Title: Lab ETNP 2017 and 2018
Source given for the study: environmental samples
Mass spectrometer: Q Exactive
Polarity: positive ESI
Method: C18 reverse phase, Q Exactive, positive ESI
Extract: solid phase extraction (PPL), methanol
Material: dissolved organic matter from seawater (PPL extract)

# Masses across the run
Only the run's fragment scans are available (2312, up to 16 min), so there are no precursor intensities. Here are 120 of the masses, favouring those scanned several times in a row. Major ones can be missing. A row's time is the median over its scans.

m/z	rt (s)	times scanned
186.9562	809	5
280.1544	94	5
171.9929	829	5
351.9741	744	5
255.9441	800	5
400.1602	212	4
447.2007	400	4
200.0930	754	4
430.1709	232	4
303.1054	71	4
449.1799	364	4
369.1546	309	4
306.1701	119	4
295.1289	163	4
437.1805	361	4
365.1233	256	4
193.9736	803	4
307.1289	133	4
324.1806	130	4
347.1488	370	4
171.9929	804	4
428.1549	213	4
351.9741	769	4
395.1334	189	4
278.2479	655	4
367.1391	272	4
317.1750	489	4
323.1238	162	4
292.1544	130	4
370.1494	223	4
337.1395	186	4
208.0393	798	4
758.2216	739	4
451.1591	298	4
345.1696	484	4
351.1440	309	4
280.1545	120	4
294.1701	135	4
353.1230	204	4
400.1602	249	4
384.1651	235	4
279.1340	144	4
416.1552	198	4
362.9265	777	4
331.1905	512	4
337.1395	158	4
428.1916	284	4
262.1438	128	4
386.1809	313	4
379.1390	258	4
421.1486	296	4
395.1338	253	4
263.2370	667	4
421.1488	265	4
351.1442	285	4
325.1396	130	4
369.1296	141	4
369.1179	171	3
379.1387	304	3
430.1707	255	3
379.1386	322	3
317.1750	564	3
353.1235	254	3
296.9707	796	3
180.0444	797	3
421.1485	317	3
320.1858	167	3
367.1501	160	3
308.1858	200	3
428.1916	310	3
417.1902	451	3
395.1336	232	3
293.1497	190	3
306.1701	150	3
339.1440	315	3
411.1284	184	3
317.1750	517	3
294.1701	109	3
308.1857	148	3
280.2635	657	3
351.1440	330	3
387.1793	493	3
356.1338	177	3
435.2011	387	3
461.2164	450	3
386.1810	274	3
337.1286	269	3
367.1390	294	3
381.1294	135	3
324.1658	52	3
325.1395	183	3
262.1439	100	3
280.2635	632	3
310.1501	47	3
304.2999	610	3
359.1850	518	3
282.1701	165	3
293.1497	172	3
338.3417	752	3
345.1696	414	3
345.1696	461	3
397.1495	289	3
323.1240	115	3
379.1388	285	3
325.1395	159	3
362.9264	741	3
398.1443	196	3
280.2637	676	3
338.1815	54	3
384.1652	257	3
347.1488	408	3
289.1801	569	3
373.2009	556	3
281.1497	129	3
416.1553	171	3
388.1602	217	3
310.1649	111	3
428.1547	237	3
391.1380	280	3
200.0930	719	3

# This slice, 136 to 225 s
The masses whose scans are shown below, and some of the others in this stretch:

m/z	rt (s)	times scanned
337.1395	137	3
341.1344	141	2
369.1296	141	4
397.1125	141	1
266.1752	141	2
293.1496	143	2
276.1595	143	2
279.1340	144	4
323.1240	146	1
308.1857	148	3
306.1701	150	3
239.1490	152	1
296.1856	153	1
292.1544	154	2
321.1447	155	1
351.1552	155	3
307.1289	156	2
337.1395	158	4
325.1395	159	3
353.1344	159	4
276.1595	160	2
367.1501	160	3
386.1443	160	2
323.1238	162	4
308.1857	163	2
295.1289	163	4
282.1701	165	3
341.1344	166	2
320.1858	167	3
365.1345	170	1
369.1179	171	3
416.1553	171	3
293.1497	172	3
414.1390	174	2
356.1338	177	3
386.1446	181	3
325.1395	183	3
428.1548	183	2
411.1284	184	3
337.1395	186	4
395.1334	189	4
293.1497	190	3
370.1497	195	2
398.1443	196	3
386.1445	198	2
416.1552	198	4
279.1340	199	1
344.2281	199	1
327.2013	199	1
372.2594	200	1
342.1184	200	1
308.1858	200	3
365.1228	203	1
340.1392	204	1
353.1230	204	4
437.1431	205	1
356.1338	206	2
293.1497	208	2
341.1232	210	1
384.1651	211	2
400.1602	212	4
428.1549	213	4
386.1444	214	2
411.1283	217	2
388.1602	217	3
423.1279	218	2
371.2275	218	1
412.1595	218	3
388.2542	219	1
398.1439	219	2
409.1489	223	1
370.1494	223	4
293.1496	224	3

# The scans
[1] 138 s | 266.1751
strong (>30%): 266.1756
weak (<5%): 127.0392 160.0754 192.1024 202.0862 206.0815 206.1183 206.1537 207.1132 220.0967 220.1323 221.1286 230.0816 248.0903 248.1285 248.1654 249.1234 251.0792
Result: Tentative composition C15H24NO3+. This scan alone may not settle the call.

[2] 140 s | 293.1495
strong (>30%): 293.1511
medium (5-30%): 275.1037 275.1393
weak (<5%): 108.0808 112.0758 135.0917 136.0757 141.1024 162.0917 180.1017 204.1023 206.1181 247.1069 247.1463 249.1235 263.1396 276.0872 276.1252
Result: Ion C15H21N2O4+, likely [M+H]+ of C15H20N2O4; structure open.
Peak formulas, by exact mass:
293.1511 precursor
275.1393 C15H19N2O3+ loss of H2O
263.1396 C14H19N2O3+ loss of CH2O
249.1235 C13H17N2O3+ loss of C2H4O
247.1069 C13H15N2O3+ loss of C2H6O
206.1181 C12H16NO2+ loss of C3H5NO2
204.1023 C12H14NO2+ loss of C3H7NO2
180.1017 C10H14NO2+
162.0917 C10H12NO+
141.1024 C7H13N2O+
136.0757 C8H10NO+
135.0917 C8H11N2+
112.0758 C6H10NO+
108.0808 C7H10N+

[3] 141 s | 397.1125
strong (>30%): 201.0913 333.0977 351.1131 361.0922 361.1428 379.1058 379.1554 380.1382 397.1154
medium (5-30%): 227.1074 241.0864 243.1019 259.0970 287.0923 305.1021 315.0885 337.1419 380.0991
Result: Ion C18H21O10+, likely [M+H]+ of C18H20O10; structure open. This scan alone may not settle the call.
Peak formulas, by exact mass:
397.1154 precursor
361.0922 C18H17O8+ loss of 2 H2O
333.0977 C17H17O7+ loss of CH2O2 + H2O
305.1021 C16H17O6+ loss of C2H4O4
287.0923 C16H15O5+
259.0970 C15H15O4+
243.1019 C15H15O3+
241.0864 C15H13O3+
227.1074 C15H15O2+
201.0913 C13H13O2+

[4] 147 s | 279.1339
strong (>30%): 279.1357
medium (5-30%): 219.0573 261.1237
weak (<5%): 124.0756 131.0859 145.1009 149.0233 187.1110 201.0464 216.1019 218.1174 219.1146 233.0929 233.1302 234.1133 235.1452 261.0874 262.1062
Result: Composition C14H19N2O4+; not identified further. This scan alone may not settle the call.

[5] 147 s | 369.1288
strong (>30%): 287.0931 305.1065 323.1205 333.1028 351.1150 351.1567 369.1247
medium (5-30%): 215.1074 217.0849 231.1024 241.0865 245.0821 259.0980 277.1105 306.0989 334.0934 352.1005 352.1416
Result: Composition C16H21N2O8+; not identified further. This scan alone may not settle the call.

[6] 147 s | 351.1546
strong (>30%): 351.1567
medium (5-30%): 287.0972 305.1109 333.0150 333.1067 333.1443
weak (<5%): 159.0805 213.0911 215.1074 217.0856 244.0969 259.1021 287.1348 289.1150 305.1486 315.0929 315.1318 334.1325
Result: Tentative composition C17H23N2O6+. This scan alone may not settle the call.
Peak formulas, by exact mass:
351.1567 precursor
333.1443 C17H21N2O5+ loss of H2O
244.0969 C14H14NO3+
217.0856 C13H13O3+
215.1074 C14H15O2+
213.0911 C14H13O2+
159.0805 C11H11O+

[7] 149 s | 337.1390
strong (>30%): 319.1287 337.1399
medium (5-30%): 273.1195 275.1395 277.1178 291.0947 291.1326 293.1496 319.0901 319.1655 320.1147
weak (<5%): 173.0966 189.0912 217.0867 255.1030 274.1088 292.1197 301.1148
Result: Tentative composition C16H21N2O6+.
Peak formulas, by exact mass:
337.1399 precursor
319.1287 C16H19N2O5+ loss of H2O
293.1496 C15H21N2O4+ loss of CO2
277.1178 C14H17N2O4+ loss of C2H4O2
275.1395 C15H19N2O3+ loss of CH2O3
217.0867 C13H13O3+
189.0912 C12H13O2+
173.0966 C12H13O+

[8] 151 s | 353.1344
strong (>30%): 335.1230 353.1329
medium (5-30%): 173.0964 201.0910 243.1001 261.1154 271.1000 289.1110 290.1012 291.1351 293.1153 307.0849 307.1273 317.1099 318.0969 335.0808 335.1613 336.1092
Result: Tentative composition C16H21N2O7+.
Peak formulas, by exact mass:
353.1329 precursor
336.1092 C16H18NO7+ loss of NH3
335.1230 C16H19N2O6+ loss of H2O
318.0969 C16H16NO6+ loss of H2O + NH3
291.1351 C15H19N2O4+ loss of CH2O3
201.0910 C13H13O2+
173.0964 C12H13O+

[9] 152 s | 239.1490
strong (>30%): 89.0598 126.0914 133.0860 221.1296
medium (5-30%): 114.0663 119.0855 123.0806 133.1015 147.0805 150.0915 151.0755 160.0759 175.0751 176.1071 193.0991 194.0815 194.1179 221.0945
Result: Fragments with one fitting formula: 150.0915 C9H12NO+, 133.0860 C6H13O3+, 126.0914 C7H12NO+, 114.0663 C4H8N3O+, 89.0598 C4H9O2+. Formula: undetermined. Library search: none.

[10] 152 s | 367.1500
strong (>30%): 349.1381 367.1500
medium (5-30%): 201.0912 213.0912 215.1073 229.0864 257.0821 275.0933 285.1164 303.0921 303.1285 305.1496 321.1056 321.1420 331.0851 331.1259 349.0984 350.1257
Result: Composition C17H23N2O7+; not identified further. This scan alone may not settle the call.

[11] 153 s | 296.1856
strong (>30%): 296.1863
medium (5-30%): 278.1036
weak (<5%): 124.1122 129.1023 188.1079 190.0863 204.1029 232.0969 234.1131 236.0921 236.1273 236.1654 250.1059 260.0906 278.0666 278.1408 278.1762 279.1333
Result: Tentative composition C16H26NO4+.

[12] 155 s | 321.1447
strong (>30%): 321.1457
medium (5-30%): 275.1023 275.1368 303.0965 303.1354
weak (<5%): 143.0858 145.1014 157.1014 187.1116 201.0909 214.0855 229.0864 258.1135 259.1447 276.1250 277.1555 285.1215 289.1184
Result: Composition C16H21N2O5+; not identified further. This scan alone may not settle the call.

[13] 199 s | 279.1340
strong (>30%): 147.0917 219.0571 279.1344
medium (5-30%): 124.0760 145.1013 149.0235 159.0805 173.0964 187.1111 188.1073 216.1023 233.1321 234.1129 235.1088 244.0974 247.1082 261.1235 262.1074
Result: Ion C14H19N2O4+, likely [M+H]+ of C14H18N2O4; structure open.
Peak formulas, by exact mass:
279.1344 precursor
262.1074 C14H16NO4+ loss of NH3
261.1235 C14H17N2O3+ loss of H2O
247.1082 C13H15N2O3+ loss of CH4O
244.0974 C14H14NO3+ loss of H2O + NH3
235.1088 C12H15N2O3+ loss of C2H4O
234.1129 C13H16NO3+ loss of CH3NO
216.1023 C13H14NO2+ loss of CH5NO2
188.1073 C12H14NO+ loss of C2H5NO3
187.1111 C13H15O+ loss of CH4N2O3
173.0964 C12H13O+
159.0805 C11H11O+
149.0235 C8H5O3+
147.0917 C9H11N2+
145.1013 C11H13+
124.0760 C7H10NO+
Possible structures for C14H18N2O4 [M+H]+ (probability):
alpha-ribazole, Cc1cc2ncn(C3OC(CO)C(O)C3O)c2cc1C (0.12)
other (0.88)

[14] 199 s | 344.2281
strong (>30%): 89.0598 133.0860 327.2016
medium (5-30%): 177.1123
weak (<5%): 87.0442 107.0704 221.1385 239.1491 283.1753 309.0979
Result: C14H30O8, seen as [M+NH4]+; assigned to heptaethylene glycol, OCCOCCOCCOCCOCCOCCOCCO. Class: Organooxygen compounds.
Peak formulas, by exact mass:
327.2016 C14H31O8+ loss of NH3
177.1123 C8H17O4+
133.0860 C6H13O3+
89.0598 C4H9O2+
Possible structures for C14H30O8 [M+NH4]+ (probability):
heptaethylene glycol, OCCOCCOCCOCCOCCOCCOCCO (0.96)
other (0.04)

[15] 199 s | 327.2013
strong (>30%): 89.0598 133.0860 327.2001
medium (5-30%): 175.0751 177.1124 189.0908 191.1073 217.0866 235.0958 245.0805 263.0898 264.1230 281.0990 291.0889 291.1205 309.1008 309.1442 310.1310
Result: Elutes with scan 14, and together they fit one molecule, C14H30O8, as [M+NH4]+ there and [M+H]+ here. [M+H]+ of C14H30O8; a weak lead is heptaethylene glycol, OCCOCCOCCOCCOCCOCCOCCO or something close to it.
Peak formulas, by exact mass:
327.2001 precursor
177.1124 C8H17O4+
175.0751 C11H11O2+
133.0860 C6H13O3+
89.0598 C4H9O2+
Possible structures for C14H30O8 [M+H]+ (probability):
heptaethylene glycol, OCCOCCOCCOCCOCCOCCOCCO (0.14)
other (0.86)

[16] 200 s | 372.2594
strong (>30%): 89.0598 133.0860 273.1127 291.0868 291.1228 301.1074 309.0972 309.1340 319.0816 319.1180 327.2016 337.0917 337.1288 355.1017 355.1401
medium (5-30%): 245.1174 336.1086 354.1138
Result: Ion C16H38NO8+, likely [M+NH4]+ of C16H34O8; structure open. Some main peaks are unassigned, so the spectrum may be mixed.

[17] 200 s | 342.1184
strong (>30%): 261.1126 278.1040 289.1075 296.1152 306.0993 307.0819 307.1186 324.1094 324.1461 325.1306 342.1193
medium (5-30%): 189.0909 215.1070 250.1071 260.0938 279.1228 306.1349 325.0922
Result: Ion C15H20NO8+, likely [M+H]+ of C15H19NO8; structure open.

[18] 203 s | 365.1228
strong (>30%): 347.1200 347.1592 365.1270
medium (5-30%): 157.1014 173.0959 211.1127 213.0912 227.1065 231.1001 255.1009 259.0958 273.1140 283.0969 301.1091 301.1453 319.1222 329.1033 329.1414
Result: Fragments with one fitting formula: 157.1014 C12H13+. Formula: undetermined. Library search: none.

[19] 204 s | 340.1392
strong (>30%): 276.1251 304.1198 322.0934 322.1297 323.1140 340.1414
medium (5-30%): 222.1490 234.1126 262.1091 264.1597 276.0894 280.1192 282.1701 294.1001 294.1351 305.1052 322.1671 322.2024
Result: Composition C16H22NO7+; not identified further.

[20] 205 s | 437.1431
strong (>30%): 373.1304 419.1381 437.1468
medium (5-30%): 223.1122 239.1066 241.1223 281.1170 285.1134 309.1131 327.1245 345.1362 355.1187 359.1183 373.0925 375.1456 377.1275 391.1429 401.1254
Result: Formula: undetermined. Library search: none.

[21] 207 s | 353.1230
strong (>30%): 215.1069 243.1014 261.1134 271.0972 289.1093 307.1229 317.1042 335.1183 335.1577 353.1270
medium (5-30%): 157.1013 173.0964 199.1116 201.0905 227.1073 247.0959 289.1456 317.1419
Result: Fragments with one fitting formula: 157.1013 C12H13+. Formula: undetermined. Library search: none.

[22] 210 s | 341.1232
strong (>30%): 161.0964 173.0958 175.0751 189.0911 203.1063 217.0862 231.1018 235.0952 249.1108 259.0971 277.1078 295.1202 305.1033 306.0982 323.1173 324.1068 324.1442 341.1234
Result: Ion C16H21O8+, likely [M+H]+ of C16H20O8; structure open.
Peak formulas, by exact mass:
341.1234 precursor
305.1033 C16H17O6+ loss of 2 H2O
277.1078 C15H17O5+ loss of CH2O2 + H2O
259.0971 C15H15O4+
231.1018 C14H15O3+
217.0862 C13H13O3+
203.1063 C13H15O2+
189.0911 C12H13O2+
175.0751 C11H11O2+
173.0958 C12H13O+
161.0964 C11H13O+

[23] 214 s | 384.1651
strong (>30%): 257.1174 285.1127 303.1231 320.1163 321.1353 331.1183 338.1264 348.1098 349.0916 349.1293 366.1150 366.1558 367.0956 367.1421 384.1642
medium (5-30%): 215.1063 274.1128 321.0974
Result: Composition C18H26NO8+; not identified further. This scan alone may not settle the call.
Peak formulas, by exact mass:
384.1642 precursor
366.1558 C18H24NO7+ loss of H2O
349.1293 C18H21O7+ loss of H2O + NH3
331.1183 C18H19O6+ loss of 2 H2O + NH3
321.0974 C16H17O7+
303.1231 C17H19O5+
285.1127 C17H17O4+
257.1174 C16H17O3+
215.1063 C14H15O2+

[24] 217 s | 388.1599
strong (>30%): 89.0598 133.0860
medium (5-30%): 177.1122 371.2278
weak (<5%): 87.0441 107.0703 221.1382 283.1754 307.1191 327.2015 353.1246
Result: Ion C17H26NO9+, likely [M+NH4]+ of C17H22O9; structure open.
Peak formulas, by exact mass:
177.1122 C8H17O4+
133.0860 C6H13O3+
89.0598 C4H9O2+

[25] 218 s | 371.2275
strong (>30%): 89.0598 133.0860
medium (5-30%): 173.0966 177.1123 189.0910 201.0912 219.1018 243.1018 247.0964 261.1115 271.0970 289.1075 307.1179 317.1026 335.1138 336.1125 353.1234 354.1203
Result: Tentatively Octaethylene glycol, OCCOCCOCCOCCOCCOCCOCCOCCO (C16H34O9, [M+H]+).
Peak formulas, by exact mass:
201.0912 C13H13O2+
189.0910 C12H13O2+
177.1123 C8H17O4+
173.0966 C12H13O+
133.0860 C6H13O3+
89.0598 C4H9O2+
Possible structures for C16H34O9 [M+H]+ (probability):
Octaethylene glycol, OCCOCCOCCOCCOCCOCCOCCOCCO (0.62)
other (0.38)

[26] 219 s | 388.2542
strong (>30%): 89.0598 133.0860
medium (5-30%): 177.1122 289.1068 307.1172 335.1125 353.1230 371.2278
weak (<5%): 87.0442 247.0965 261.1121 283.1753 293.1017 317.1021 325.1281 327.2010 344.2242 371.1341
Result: Elutes with scan 25, and together they fit one molecule, C16H34O9, as [M+H]+ there and [M+NH4]+ here. Tentatively Octaethylene glycol, OCCOCCOCCOCCOCCOCCOCCOCCO (C16H34O9, [M+NH4]+).
Peak formulas, by exact mass:
371.2278 C16H35O9+ loss of NH3
177.1122 C8H17O4+
133.0860 C6H13O3+
89.0598 C4H9O2+
87.0442 C4H7O2+
Possible structures for C16H34O9 [M+NH4]+ (probability):
Octaethylene glycol, OCCOCCOCCOCCOCCOCCOCCOCCO (0.61)
other (0.39)

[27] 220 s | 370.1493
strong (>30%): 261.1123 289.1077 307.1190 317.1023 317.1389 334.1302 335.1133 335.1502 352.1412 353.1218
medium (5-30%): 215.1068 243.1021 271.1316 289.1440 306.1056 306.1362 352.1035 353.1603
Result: Composition C17H24NO8+; not identified further.

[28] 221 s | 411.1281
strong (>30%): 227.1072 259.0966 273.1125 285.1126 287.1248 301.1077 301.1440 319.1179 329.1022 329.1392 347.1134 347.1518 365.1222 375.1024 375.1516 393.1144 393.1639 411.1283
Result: Ion C19H23O10+, likely [M+H]+ of C19H22O10; structure open.
Peak formulas, by exact mass:
411.1283 precursor
365.1222 C18H21O8+ loss of CH2O2
347.1134 C18H19O7+ loss of CH2O2 + H2O
329.1022 C18H17O6+
319.1179 C17H19O6+ loss of C2H4O4
301.1077 C17H17O5+
285.1126 C17H17O4+
273.1125 C16H17O4+
259.0966 C15H15O4+
227.1072 C15H15O2+

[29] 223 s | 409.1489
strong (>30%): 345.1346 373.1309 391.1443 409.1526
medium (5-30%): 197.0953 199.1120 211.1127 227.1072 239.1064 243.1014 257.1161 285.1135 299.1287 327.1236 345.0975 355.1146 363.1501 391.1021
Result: Formula: undetermined. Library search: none.

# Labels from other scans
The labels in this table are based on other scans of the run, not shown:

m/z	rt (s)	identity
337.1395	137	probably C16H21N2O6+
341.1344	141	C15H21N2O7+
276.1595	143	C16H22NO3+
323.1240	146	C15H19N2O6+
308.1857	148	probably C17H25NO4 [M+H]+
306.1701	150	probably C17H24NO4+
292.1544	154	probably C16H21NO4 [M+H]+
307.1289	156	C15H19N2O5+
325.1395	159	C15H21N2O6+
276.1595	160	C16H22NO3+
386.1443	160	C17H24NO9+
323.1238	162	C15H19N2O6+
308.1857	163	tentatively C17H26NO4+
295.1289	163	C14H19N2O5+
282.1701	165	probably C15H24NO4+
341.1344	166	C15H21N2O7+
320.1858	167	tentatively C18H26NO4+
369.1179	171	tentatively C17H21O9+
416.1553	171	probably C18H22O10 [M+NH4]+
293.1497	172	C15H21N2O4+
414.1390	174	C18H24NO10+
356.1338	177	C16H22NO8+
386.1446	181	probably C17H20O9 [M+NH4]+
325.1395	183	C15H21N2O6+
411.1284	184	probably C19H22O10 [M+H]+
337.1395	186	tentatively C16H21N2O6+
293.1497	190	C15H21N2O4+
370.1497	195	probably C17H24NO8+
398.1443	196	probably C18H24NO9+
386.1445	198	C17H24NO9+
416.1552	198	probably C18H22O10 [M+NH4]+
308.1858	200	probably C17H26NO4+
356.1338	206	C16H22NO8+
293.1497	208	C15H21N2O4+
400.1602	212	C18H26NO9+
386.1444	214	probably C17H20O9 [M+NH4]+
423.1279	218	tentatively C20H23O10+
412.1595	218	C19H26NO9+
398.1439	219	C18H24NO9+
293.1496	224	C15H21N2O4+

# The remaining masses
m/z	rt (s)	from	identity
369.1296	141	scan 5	probably C16H21N2O8+
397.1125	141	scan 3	probably C18H20O10 [M+H]+
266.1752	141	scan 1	tentatively C15H24NO3+
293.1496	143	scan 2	probably C15H20N2O4 [M+H]+
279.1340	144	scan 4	probably C14H19N2O4+
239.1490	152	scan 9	no label
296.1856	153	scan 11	tentatively C16H26NO4+
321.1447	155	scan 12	probably C16H21N2O5+
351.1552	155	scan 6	tentatively C17H23N2O6+
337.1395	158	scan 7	tentatively C16H21N2O6+
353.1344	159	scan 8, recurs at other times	tentatively C16H21N2O7+ (perhaps background, or a peak's tail)
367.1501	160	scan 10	probably C17H23N2O7+
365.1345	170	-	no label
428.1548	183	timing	probably [M+NH4]+ of the molecule that gives 411.1284 (C19H22O10)
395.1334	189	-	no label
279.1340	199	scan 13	probably C14H18N2O4 [M+H]+
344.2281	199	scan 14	heptaethylene glycol, C14H30O8 [M+NH4]+, usually a lab contaminant
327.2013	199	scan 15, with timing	probably [M+H]+ of the molecule that gives 344.2281 (heptaethylene glycol), usually a lab contaminant
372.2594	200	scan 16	probably C16H34O8 [M+NH4]+ (the spectrum may be mixed)
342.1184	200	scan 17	probably C15H19NO8 [M+H]+
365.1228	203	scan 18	no label
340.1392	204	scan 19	probably C16H22NO7+
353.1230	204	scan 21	no label
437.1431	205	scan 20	no label
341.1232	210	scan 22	probably C16H20O8 [M+H]+
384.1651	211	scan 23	probably C18H26NO8+
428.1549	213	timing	probably [M+NH4]+ of the molecule that gives 411.1283 (C19H22O10)
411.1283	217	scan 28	probably C19H22O10 [M+H]+
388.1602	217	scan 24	probably C17H22O9 [M+NH4]+
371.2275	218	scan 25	tentatively Octaethylene glycol, C16H34O9 [M+H]+, usually a lab contaminant
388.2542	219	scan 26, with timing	probably [M+NH4]+ of the molecule that gives 371.2275 (tentatively Octaethylene glycol), usually a lab contaminant
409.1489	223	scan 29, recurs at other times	no label (perhaps background, or a peak's tail)
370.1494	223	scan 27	probably C17H24NO8+

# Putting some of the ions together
- At 184 s, 2 masses probably come from one molecule, C19H22O10: 411.1284 [M+H]+ and 428.1548 [M+NH4]+.
- At 199 s, 2 masses probably come from one molecule, heptaethylene glycol (C14H30O8), usually a lab contaminant: 344.2281 [M+NH4]+ and 327.2013 [M+H]+.
- At 217 s, 2 masses probably come from one molecule, C19H22O10: 411.1283 [M+H]+ and 428.1549 [M+NH4]+.
- At 218 s, 2 masses probably come from one molecule, tentatively Octaethylene glycol (C16H34O9), usually a lab contaminant: 371.2275 [M+H]+ and 388.2542 [M+NH4]+.